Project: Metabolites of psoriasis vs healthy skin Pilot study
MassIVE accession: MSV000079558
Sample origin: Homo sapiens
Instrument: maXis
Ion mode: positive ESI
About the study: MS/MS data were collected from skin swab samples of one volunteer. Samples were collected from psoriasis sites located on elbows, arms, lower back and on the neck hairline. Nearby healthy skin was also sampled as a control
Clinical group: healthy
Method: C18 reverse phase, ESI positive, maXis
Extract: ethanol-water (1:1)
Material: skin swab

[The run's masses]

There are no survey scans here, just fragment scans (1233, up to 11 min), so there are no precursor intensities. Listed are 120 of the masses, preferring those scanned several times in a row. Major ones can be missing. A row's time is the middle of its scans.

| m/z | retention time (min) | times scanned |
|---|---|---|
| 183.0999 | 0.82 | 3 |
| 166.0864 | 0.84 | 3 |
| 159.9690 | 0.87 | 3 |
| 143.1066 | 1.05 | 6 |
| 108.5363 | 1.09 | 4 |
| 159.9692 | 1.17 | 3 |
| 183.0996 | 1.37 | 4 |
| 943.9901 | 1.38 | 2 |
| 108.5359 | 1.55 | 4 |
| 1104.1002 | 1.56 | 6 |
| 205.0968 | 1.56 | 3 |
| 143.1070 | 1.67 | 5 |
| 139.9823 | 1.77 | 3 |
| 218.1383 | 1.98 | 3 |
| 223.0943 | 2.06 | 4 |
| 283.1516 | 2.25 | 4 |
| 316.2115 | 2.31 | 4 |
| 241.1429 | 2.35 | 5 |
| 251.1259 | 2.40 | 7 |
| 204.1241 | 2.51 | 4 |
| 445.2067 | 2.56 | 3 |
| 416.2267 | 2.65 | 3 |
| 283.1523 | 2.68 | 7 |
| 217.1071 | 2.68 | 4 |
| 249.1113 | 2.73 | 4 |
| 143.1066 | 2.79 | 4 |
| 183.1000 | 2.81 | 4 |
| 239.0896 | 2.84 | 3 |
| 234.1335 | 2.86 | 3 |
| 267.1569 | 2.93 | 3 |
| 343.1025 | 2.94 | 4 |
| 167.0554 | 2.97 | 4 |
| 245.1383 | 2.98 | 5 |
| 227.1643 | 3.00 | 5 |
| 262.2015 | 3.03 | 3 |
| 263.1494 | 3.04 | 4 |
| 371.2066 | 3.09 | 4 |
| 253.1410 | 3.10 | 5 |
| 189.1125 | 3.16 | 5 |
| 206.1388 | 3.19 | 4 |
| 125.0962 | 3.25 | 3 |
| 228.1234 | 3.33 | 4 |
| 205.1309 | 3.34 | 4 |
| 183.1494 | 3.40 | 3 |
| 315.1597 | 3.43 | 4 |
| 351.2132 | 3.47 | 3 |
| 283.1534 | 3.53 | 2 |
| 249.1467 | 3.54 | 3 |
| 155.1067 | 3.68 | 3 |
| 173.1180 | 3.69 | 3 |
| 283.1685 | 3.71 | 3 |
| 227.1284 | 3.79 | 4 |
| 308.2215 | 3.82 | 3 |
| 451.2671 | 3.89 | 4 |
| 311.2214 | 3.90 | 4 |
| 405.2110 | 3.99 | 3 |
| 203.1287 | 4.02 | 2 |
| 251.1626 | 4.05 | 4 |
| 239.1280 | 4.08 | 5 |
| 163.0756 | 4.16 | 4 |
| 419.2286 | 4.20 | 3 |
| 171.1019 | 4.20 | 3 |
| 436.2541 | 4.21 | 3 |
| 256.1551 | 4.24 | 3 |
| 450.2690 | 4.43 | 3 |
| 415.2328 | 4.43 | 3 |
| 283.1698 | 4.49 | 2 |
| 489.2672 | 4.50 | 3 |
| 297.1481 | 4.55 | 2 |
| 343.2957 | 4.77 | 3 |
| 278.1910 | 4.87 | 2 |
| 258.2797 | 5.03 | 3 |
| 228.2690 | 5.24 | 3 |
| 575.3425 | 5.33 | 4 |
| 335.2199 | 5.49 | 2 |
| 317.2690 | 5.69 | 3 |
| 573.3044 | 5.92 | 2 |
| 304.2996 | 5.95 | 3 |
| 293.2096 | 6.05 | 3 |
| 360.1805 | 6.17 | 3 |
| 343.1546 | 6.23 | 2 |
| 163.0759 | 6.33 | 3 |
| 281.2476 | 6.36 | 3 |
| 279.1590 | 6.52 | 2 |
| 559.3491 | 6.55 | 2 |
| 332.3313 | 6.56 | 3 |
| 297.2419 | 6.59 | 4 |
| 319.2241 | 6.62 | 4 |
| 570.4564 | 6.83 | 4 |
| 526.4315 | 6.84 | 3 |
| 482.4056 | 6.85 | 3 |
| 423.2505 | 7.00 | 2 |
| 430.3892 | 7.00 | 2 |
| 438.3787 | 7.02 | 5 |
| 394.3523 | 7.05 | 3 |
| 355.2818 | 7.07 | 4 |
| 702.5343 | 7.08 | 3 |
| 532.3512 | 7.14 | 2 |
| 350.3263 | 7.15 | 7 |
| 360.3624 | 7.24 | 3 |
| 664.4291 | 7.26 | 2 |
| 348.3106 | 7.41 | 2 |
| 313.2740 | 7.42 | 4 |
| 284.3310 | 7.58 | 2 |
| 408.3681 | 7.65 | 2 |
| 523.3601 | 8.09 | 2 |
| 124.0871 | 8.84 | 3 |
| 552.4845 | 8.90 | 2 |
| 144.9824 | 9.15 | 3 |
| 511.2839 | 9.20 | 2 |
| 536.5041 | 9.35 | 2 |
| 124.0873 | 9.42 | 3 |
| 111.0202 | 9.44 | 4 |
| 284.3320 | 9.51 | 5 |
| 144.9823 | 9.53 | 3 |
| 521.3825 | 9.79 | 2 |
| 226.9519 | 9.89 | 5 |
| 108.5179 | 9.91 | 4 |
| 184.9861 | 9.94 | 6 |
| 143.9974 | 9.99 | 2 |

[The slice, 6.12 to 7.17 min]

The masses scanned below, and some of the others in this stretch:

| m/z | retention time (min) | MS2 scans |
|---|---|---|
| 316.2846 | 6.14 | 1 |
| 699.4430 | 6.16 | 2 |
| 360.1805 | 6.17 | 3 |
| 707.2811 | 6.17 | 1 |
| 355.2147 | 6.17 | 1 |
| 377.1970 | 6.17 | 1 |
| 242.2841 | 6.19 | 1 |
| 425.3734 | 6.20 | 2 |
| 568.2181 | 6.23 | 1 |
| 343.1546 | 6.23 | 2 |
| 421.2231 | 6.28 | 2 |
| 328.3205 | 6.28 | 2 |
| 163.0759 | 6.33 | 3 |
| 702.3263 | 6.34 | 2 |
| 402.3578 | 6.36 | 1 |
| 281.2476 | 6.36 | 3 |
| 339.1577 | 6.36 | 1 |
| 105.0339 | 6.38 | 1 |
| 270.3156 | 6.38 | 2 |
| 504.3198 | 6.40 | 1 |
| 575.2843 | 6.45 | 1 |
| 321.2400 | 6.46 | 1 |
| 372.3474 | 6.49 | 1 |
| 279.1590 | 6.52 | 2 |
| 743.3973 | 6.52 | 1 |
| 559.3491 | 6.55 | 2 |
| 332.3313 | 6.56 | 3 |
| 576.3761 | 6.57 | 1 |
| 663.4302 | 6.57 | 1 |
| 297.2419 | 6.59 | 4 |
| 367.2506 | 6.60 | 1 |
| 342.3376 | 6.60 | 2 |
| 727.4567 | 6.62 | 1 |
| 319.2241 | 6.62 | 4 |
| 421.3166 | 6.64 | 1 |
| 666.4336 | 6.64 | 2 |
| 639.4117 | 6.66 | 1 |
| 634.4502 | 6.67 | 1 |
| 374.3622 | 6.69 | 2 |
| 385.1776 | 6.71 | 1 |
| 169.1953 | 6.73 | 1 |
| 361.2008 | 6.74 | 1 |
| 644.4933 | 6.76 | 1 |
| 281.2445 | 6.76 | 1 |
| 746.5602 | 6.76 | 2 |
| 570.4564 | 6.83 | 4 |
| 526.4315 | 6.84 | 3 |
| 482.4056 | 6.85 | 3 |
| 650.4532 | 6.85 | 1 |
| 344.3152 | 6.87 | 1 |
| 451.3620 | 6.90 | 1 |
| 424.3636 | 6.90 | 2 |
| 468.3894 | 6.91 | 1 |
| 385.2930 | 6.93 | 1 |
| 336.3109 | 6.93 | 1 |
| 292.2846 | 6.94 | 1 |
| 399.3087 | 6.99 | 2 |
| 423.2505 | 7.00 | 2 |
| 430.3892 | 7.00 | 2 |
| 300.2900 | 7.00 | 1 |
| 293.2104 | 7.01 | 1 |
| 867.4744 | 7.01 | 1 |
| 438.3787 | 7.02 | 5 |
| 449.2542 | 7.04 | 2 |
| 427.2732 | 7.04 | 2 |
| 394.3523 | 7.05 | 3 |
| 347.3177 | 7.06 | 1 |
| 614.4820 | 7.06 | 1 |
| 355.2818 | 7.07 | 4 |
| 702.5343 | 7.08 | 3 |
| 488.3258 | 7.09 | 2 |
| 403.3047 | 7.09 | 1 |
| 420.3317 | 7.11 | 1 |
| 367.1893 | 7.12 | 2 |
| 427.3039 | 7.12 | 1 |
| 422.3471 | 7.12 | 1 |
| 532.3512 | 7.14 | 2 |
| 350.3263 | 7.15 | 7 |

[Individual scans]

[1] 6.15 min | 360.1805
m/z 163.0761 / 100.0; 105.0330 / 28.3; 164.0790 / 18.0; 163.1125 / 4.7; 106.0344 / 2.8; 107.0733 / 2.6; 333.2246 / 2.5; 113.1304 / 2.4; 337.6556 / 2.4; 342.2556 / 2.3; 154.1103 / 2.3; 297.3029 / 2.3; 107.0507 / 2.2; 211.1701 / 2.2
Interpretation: Composition C20H26NO5+; not identified further. This scan alone may not settle the call. (p = 0.92).
Annotated peaks:
- 105.0330 = C7H5O+
- 163.0761 = C10H11O2+
- 163.1125 = C11H15O+

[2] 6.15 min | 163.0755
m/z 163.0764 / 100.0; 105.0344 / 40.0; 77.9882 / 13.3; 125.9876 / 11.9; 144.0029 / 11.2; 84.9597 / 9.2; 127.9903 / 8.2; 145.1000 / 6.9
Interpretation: Tentative composition C10H11O2+.

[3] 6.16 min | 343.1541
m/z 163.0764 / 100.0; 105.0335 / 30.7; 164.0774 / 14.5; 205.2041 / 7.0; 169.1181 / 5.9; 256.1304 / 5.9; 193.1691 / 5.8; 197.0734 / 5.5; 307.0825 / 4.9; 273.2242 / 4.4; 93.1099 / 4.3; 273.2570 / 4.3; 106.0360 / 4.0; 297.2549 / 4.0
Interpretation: Composition C20H23O5+; not identified further. This scan alone may not settle the call.

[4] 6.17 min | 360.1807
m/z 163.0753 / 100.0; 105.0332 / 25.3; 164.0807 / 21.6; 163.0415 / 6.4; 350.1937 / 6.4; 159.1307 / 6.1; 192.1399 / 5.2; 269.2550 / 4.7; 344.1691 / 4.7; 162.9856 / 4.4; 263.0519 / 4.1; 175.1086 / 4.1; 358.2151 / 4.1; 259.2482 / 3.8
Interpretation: Composition C20H26NO5+; not identified further. This scan alone may not settle the call. (p = 0.92).
Annotated peaks:
- 105.0332 = C7H5O+
- 163.0753 = C10H11O2+

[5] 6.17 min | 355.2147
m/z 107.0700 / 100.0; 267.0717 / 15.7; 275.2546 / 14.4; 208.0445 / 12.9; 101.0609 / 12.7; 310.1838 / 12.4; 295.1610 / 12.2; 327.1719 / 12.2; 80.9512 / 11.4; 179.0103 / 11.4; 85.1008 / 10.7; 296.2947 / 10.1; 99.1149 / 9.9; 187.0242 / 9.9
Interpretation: Small ions: 107.0700 C4H11O3+, 85.1008 C6H13+.

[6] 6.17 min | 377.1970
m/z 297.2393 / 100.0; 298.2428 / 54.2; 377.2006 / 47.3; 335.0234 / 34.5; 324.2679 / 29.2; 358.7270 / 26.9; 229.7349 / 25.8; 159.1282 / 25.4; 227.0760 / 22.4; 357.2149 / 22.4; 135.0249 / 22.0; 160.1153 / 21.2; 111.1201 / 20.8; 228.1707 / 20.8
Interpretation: Tentative composition C16H34NaO6S+. Some main peaks are unassigned, so the spectrum may be mixed.

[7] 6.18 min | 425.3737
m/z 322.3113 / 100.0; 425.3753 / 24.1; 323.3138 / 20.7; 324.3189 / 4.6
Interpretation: Tentatively CCCCCCCCC=CCCCCCCCC(=O)NCCC[N+](C)(C)CC(=O)[O-] or a related isomer (C25H48N2O3, [M+H]+). (p = 0.69).
Annotated peaks:
- 322.3113 = C21H40NO+
- 425.3753 = C25H49N2O3+ (precursor)

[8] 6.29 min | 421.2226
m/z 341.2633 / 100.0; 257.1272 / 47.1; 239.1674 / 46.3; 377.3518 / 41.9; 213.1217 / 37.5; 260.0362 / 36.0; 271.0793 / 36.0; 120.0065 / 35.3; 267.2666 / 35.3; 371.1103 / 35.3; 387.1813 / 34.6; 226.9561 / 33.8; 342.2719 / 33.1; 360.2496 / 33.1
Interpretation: Tentative composition C23H33O7+. Some main peaks are unassigned, so the spectrum may be mixed.

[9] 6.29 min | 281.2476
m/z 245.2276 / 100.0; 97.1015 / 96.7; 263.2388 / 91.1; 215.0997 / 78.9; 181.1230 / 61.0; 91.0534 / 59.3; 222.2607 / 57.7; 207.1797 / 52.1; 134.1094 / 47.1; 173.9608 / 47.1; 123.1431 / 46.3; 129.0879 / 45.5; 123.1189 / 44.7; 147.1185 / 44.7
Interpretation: Composition C18H33O2+; not identified further. Some main peaks are unassigned, so the spectrum may be mixed.

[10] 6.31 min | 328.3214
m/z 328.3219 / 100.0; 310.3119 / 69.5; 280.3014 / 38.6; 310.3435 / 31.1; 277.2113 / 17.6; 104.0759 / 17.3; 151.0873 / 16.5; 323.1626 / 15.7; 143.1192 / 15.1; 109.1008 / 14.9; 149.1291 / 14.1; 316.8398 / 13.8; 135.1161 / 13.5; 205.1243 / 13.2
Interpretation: Composition C20H42NO2+; not identified further.

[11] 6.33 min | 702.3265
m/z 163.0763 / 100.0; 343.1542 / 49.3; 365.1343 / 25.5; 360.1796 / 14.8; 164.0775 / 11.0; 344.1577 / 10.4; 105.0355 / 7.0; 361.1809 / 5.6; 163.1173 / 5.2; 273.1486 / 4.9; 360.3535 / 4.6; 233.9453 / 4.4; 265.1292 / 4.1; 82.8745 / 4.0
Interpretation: Tentatively Di(propylene glycol) dibenzoate, CC(COCC(C)OC(=O)c1ccccc1)OC(=O)c1ccccc1 or a related isomer (C20H22O5, [2M+NH4]+). Another ion of the same compound would help confirm this. (p = 0.61).
Annotated peaks:
- 163.0763 = C10H11O2+
- 265.1292 = C11H21O7+
- 273.1486 = C17H21O3+
- 343.1542 = C20H23O5+
- 360.1796 = C20H26NO5+

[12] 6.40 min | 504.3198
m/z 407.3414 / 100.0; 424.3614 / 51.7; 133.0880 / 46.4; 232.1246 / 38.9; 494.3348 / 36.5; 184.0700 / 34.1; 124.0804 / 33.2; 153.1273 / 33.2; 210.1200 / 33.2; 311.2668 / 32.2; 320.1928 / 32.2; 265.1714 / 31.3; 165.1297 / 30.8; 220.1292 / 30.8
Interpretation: Precursor loses SO3 to 424.3614. Small ions: 153.1273 C10H17O+.

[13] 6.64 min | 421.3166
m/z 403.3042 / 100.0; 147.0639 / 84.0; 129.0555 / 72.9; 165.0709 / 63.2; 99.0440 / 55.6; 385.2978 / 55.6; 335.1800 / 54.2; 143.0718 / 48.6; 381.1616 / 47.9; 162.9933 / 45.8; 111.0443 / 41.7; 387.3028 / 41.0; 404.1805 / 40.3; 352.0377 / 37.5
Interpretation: Tentative composition C22H45O7+. Some main peaks are unassigned, so the spectrum may be mixed.

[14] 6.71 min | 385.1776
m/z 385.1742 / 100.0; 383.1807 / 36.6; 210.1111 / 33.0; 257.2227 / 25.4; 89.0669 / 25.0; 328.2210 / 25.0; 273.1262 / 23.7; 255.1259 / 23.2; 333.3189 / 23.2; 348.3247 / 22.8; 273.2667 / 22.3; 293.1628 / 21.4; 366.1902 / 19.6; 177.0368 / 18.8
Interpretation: No confident match or formula.

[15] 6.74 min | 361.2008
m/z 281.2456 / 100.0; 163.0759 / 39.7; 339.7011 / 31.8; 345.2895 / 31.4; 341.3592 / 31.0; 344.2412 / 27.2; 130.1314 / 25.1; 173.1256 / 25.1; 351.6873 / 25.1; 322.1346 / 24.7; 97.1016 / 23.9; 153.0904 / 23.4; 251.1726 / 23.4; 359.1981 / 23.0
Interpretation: Tentative composition C21H29O5+. Some main peaks are unassigned, so the spectrum may be mixed.

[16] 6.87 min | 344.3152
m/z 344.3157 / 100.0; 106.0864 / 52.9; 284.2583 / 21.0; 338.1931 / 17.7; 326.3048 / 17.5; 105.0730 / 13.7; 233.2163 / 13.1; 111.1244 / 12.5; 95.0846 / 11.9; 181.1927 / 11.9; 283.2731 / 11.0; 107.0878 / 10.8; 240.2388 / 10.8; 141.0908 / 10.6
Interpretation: Tentative composition C20H42NO3+.

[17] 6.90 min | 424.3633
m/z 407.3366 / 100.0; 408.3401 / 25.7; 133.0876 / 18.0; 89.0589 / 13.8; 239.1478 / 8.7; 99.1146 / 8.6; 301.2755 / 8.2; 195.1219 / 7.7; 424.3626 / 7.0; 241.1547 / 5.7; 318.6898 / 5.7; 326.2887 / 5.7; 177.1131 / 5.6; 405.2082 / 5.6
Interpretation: [M+NH4]+ of C22H46O6; probably Laureth-5, CCCCCCCCCCCCOCCOCCOCCOCCOCCO or a near isomer. This scan alone may not settle the call. (p = 0.74).
Annotated peaks:
- 195.1219 = C8H19O5+
- 239.1478 = C10H23O6+
- 407.3366 = C22H47O6+ (NH3 lost)
- 424.3626 = C22H50NO6+ (precursor)

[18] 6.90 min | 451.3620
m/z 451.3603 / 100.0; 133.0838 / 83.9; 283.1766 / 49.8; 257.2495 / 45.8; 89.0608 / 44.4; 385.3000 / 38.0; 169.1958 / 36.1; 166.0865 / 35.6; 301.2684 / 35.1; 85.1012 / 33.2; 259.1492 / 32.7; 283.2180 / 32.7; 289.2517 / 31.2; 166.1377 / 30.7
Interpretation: Tentative composition C24H51O7+. This scan alone may not settle the call. Some main peaks are unassigned, so the spectrum may be mixed.

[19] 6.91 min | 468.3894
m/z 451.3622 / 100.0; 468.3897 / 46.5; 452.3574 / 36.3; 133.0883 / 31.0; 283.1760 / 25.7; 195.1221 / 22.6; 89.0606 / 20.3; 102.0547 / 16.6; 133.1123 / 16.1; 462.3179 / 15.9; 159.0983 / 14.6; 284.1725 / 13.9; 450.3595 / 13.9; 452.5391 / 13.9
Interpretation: Tentative composition C24H54NO7+. This scan alone may not settle the call.

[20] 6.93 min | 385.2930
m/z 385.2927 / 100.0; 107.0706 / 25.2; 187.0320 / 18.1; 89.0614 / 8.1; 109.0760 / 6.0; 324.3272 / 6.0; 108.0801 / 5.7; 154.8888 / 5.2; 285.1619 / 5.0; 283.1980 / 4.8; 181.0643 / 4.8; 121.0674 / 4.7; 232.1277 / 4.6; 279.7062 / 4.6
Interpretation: Tentative composition C20H42NaO5+. Another ion of the same compound would help confirm this.

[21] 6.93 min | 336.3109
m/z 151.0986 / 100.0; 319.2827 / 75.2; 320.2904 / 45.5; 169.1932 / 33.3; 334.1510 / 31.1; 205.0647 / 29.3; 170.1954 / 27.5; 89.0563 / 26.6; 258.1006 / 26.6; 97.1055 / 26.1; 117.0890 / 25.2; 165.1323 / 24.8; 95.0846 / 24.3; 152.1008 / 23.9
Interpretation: Composition C18H42NO4+; not identified further. This scan alone may not settle the call. Some main peaks are unassigned, so the spectrum may be mixed.

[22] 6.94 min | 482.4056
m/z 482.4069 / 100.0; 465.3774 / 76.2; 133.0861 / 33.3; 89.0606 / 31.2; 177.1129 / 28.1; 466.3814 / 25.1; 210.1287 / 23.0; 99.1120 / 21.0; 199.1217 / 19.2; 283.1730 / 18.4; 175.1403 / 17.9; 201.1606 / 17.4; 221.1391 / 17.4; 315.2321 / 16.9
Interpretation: Composition C25H56NO7+; not identified further. This scan alone may not settle the call.

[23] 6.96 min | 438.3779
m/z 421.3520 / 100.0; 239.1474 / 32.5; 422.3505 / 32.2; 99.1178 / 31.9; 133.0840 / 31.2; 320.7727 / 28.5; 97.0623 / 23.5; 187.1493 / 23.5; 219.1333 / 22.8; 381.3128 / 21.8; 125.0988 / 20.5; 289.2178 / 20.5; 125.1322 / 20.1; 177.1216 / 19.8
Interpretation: Precursor loses NH3 to 421.3520. Small ions: 125.1322 C9H17+.

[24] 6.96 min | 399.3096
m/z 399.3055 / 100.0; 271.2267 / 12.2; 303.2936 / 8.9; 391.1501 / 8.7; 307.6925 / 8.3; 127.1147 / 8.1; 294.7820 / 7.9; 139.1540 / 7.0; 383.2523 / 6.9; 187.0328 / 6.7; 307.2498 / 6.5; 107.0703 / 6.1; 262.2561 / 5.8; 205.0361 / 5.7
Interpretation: Small ions: 107.0703 C4H11O3+.

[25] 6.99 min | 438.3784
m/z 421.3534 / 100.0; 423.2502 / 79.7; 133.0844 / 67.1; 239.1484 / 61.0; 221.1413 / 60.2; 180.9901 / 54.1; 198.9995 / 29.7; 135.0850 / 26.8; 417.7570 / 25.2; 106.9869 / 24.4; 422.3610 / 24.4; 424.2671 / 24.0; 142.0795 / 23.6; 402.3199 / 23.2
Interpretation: Tentative composition C23H52NO6+. This scan alone may not settle the call. Some main peaks are unassigned, so the spectrum may be mixed.

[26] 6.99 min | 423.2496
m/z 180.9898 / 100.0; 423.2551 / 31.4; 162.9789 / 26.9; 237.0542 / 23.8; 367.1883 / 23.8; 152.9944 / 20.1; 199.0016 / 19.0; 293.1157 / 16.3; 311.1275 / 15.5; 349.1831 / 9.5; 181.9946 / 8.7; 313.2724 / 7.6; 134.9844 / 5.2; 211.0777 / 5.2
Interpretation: [M+H]+ of C20H39O7P, probably dibutyl 2-dibutoxyphosphorylbutanedioate, CCCCOC(=O)CC(C(=O)OCCCC)P(=O)(OCCCC)OCCCC. (p = 0.73).
Annotated peaks:
- 134.9844 = C3H4O4P+
- 152.9944 = C3H6O5P+
- 162.9789 = C4H4O5P+
- 180.9898 = C4H6O6P+
- 293.1157 = C12H22O6P+
- 313.2724 = C19H37O3+
- 367.1883 = C16H32O7P+ (C4H8 lost)
- 423.2551 = C20H40O7P+ (precursor)
Ranked candidates for C20H39O7P [M+H]+:
- dibutyl 2-dibutoxyphosphorylbutanedioate, CCCCOC(=O)CC(C(=O)OCCCC)P(=O)(OCCCC)OCCCC 0.73
- not listed 0.27

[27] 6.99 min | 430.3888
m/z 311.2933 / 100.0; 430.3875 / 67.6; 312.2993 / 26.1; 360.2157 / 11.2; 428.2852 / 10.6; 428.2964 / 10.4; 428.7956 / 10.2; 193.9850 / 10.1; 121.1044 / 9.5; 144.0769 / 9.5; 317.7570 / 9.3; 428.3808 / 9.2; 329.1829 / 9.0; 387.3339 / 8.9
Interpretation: Tentative composition C25H52NO4+. (p = 0.59).
Annotated peaks:
- 311.2933 = C20H39O2+
- 430.3875 = C25H52NO4+ (precursor)

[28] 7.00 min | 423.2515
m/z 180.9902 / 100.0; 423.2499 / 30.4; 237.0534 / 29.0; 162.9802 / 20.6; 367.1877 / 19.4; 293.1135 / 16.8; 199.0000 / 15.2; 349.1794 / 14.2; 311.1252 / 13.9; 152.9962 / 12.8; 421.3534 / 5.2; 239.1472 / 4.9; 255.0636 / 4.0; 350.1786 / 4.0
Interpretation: [M+H]+ of C20H39O7P; best candidate, uncertain: dibutyl 2-dibutoxyphosphorylbutanedioate, CCCCOC(=O)CC(C(=O)OCCCC)P(=O)(OCCCC)OCCCC. Another ion of the same compound would help confirm this. (p = 0.55).
Annotated peaks:
- 180.9902 = C4H6O6P+
- 199.0000 = C4H8O7P+
- 255.0636 = C8H16O7P+
- 311.1252 = C12H24O7P+
- 367.1877 = C16H32O7P+ (C4H8 lost)
- 423.2499 = C20H40O7P+ (precursor)

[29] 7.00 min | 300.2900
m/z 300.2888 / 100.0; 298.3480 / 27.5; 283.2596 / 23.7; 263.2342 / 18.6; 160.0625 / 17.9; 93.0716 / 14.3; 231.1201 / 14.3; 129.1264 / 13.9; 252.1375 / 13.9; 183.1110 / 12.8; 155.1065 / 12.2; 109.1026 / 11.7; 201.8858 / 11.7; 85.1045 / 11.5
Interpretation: Tentative composition C18H38NO2+. Some main peaks are unassigned, so the spectrum may be mixed.

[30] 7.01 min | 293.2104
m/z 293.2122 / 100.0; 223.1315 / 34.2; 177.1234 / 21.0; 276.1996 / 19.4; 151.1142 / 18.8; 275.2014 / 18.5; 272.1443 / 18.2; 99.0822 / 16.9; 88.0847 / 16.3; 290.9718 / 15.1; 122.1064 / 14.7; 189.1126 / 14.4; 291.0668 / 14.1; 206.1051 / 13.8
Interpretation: Composition C18H29O3+; not identified further. This scan alone may not settle the call.

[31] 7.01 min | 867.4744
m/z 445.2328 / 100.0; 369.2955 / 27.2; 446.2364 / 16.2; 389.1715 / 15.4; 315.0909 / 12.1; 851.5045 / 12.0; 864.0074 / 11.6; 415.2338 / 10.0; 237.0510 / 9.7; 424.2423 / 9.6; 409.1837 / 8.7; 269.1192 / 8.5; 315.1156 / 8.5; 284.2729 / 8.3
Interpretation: Appears at about the same time as scan 26, and the two masses fit one molecule, C20H39O7P, as [M+H]+ there and [2M+Na]+ here. The ion is then C40H78NaO14P2+.
Annotated peaks:
- 415.2338 = C21H35O8+
- 445.2328 = C20H39NaO7P+

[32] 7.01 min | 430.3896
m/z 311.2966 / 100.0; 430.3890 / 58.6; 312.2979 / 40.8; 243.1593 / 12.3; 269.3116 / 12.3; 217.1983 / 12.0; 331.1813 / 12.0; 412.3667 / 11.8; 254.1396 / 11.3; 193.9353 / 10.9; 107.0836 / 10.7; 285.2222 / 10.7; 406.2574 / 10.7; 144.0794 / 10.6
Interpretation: Tentative composition C25H52NO4+. This scan alone may not settle the call.

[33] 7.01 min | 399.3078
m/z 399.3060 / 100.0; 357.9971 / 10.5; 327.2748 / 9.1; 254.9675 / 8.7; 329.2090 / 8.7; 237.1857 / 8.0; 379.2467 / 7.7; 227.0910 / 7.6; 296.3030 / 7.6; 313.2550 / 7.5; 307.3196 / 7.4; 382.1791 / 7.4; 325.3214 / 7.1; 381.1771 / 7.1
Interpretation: Tentative composition C21H44NaO5+. Another ion of the same compound would help confirm this.

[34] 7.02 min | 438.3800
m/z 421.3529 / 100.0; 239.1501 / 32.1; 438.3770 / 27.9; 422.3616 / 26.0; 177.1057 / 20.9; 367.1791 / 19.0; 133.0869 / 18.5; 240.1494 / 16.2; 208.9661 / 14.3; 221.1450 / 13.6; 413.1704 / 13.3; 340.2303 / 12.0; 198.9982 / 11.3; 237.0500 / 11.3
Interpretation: Composition C23H52NO6+; not identified further. This scan alone may not settle the call.

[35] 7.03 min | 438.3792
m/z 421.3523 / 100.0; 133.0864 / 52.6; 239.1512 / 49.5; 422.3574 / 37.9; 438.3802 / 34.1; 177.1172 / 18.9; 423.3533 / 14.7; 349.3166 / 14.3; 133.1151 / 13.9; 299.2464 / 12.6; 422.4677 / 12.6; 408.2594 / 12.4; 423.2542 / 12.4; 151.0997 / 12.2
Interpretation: Tentative composition C23H52NO6+.

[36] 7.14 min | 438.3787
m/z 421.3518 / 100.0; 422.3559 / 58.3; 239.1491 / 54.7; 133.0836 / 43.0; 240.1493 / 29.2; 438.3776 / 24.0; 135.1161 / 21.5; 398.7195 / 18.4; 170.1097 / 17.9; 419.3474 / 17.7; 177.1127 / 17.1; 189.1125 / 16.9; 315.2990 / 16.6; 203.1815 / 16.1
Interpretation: Tentative composition C23H52NO6+. This scan alone may not settle the call. Some main peaks are unassigned, so the spectrum may be mixed.

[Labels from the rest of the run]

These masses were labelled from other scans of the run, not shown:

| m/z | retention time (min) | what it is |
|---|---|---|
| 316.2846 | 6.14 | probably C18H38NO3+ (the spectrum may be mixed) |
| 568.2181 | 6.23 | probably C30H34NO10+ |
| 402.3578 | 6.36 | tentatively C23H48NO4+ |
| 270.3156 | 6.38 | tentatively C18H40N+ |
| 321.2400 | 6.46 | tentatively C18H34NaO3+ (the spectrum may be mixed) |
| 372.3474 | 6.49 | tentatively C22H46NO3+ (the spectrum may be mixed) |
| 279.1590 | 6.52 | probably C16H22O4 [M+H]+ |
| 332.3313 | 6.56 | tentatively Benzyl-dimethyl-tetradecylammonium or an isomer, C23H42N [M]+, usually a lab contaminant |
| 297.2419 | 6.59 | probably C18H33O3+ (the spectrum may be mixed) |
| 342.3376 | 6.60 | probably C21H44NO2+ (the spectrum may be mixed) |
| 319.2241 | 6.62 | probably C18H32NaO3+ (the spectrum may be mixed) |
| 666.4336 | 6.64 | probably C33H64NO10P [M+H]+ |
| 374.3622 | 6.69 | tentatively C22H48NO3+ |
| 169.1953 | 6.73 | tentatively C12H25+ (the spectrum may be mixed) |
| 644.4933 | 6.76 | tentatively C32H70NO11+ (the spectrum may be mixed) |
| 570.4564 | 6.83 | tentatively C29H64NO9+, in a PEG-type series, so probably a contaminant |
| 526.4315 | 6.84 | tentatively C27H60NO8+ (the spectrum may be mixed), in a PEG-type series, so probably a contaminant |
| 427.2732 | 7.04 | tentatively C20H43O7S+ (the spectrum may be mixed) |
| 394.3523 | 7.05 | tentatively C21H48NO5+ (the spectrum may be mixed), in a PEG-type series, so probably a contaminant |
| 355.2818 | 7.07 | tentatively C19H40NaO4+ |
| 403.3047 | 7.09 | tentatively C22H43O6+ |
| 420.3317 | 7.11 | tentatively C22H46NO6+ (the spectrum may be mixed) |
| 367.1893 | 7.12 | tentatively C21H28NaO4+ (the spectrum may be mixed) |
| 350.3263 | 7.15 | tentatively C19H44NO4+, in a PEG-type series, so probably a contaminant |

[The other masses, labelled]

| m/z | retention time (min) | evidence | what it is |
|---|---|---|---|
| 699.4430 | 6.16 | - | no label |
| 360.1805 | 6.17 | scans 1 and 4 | probably C20H26NO5+ |
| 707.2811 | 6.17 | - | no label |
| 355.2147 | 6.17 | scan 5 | no label |
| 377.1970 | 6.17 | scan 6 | tentatively C16H34NaO6S+ (the spectrum may be mixed) |
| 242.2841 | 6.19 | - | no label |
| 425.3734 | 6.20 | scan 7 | tentatively CCCCCCCCC=CCCCCCCCC(=O)NCCC[N+](C)(C)CC(=O)[O-] or an isomer, C25H48N2O3 [M+H]+, usually a lab contaminant |
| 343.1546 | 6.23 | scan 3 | probably C20H23O5+ |
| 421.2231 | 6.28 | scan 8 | tentatively C23H33O7+ (the spectrum may be mixed) |
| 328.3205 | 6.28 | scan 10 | probably C20H42NO2+ |
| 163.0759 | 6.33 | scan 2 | tentatively C10H11O2+ |
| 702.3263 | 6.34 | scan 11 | tentatively Di(propylene glycol) dibenzoate or an isomer, C20H22O5 [2M+NH4]+, usually a lab contaminant |
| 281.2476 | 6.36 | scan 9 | probably C18H33O2+ (the spectrum may be mixed) |
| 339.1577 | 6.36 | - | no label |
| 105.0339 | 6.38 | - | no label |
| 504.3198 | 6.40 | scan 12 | no label |
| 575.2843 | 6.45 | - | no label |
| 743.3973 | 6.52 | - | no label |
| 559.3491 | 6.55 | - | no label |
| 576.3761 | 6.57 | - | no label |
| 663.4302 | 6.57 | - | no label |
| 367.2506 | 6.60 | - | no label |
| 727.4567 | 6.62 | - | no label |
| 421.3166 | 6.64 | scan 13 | tentatively C22H45O7+ (the spectrum may be mixed) |
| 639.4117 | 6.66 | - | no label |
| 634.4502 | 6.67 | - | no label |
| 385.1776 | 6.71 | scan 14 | no label |
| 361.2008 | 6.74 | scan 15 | tentatively C21H29O5+ (the spectrum may be mixed) |
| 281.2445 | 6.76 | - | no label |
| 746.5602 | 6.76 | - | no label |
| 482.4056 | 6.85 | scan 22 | probably C25H56NO7+, in a PEG-type series, so probably a contaminant |
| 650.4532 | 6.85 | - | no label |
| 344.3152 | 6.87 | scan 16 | tentatively C20H42NO3+ |
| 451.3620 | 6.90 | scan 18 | tentatively C24H51O7+ (the spectrum may be mixed) |
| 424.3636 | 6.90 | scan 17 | likely Laureth-5 or an isomer, C22H46O6 [M+NH4]+, usually a lab contaminant |
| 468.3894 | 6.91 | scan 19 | tentatively C24H54NO7+ |
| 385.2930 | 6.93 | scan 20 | tentatively C20H42NaO5+ |
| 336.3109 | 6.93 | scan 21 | probably C18H42NO4+ (the spectrum may be mixed) |
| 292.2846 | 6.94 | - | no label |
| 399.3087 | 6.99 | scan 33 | tentatively C21H44NaO5+ |
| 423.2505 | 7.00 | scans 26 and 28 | likely dibutyl 2-dibutoxyphosphorylbutanedioate, C20H39O7P [M+H]+, usually a lab contaminant |
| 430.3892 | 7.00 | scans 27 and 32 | tentatively C25H52NO4+ |
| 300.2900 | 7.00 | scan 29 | tentatively C18H38NO2+ (the spectrum may be mixed) |
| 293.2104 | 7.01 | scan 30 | probably C18H29O3+ |
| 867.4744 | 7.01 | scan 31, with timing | probably [2M+Na]+ of the molecule that gives 423.2505 (likely dibutyl 2-dibutoxyphosphorylbutanedioate), usually a lab contaminant |
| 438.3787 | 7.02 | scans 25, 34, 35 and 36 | tentatively C23H52NO6+ (the spectrum may be mixed), in a PEG-type series, so probably a contaminant |
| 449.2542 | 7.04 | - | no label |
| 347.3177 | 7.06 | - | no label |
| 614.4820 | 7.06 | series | probably a PEG-type polymer or detergent, in a series with steps of C2H4O |
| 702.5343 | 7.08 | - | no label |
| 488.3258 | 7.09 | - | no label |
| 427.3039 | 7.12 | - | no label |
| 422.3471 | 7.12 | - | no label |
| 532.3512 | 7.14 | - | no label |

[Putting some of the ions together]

- At 7.00 min, 2 masses probably come from one molecule, likely dibutyl 2-dibutoxyphosphorylbutanedioate (C20H39O7P), usually a lab contaminant: 423.2505 [M+H]+ and 867.4744 [2M+Na]+.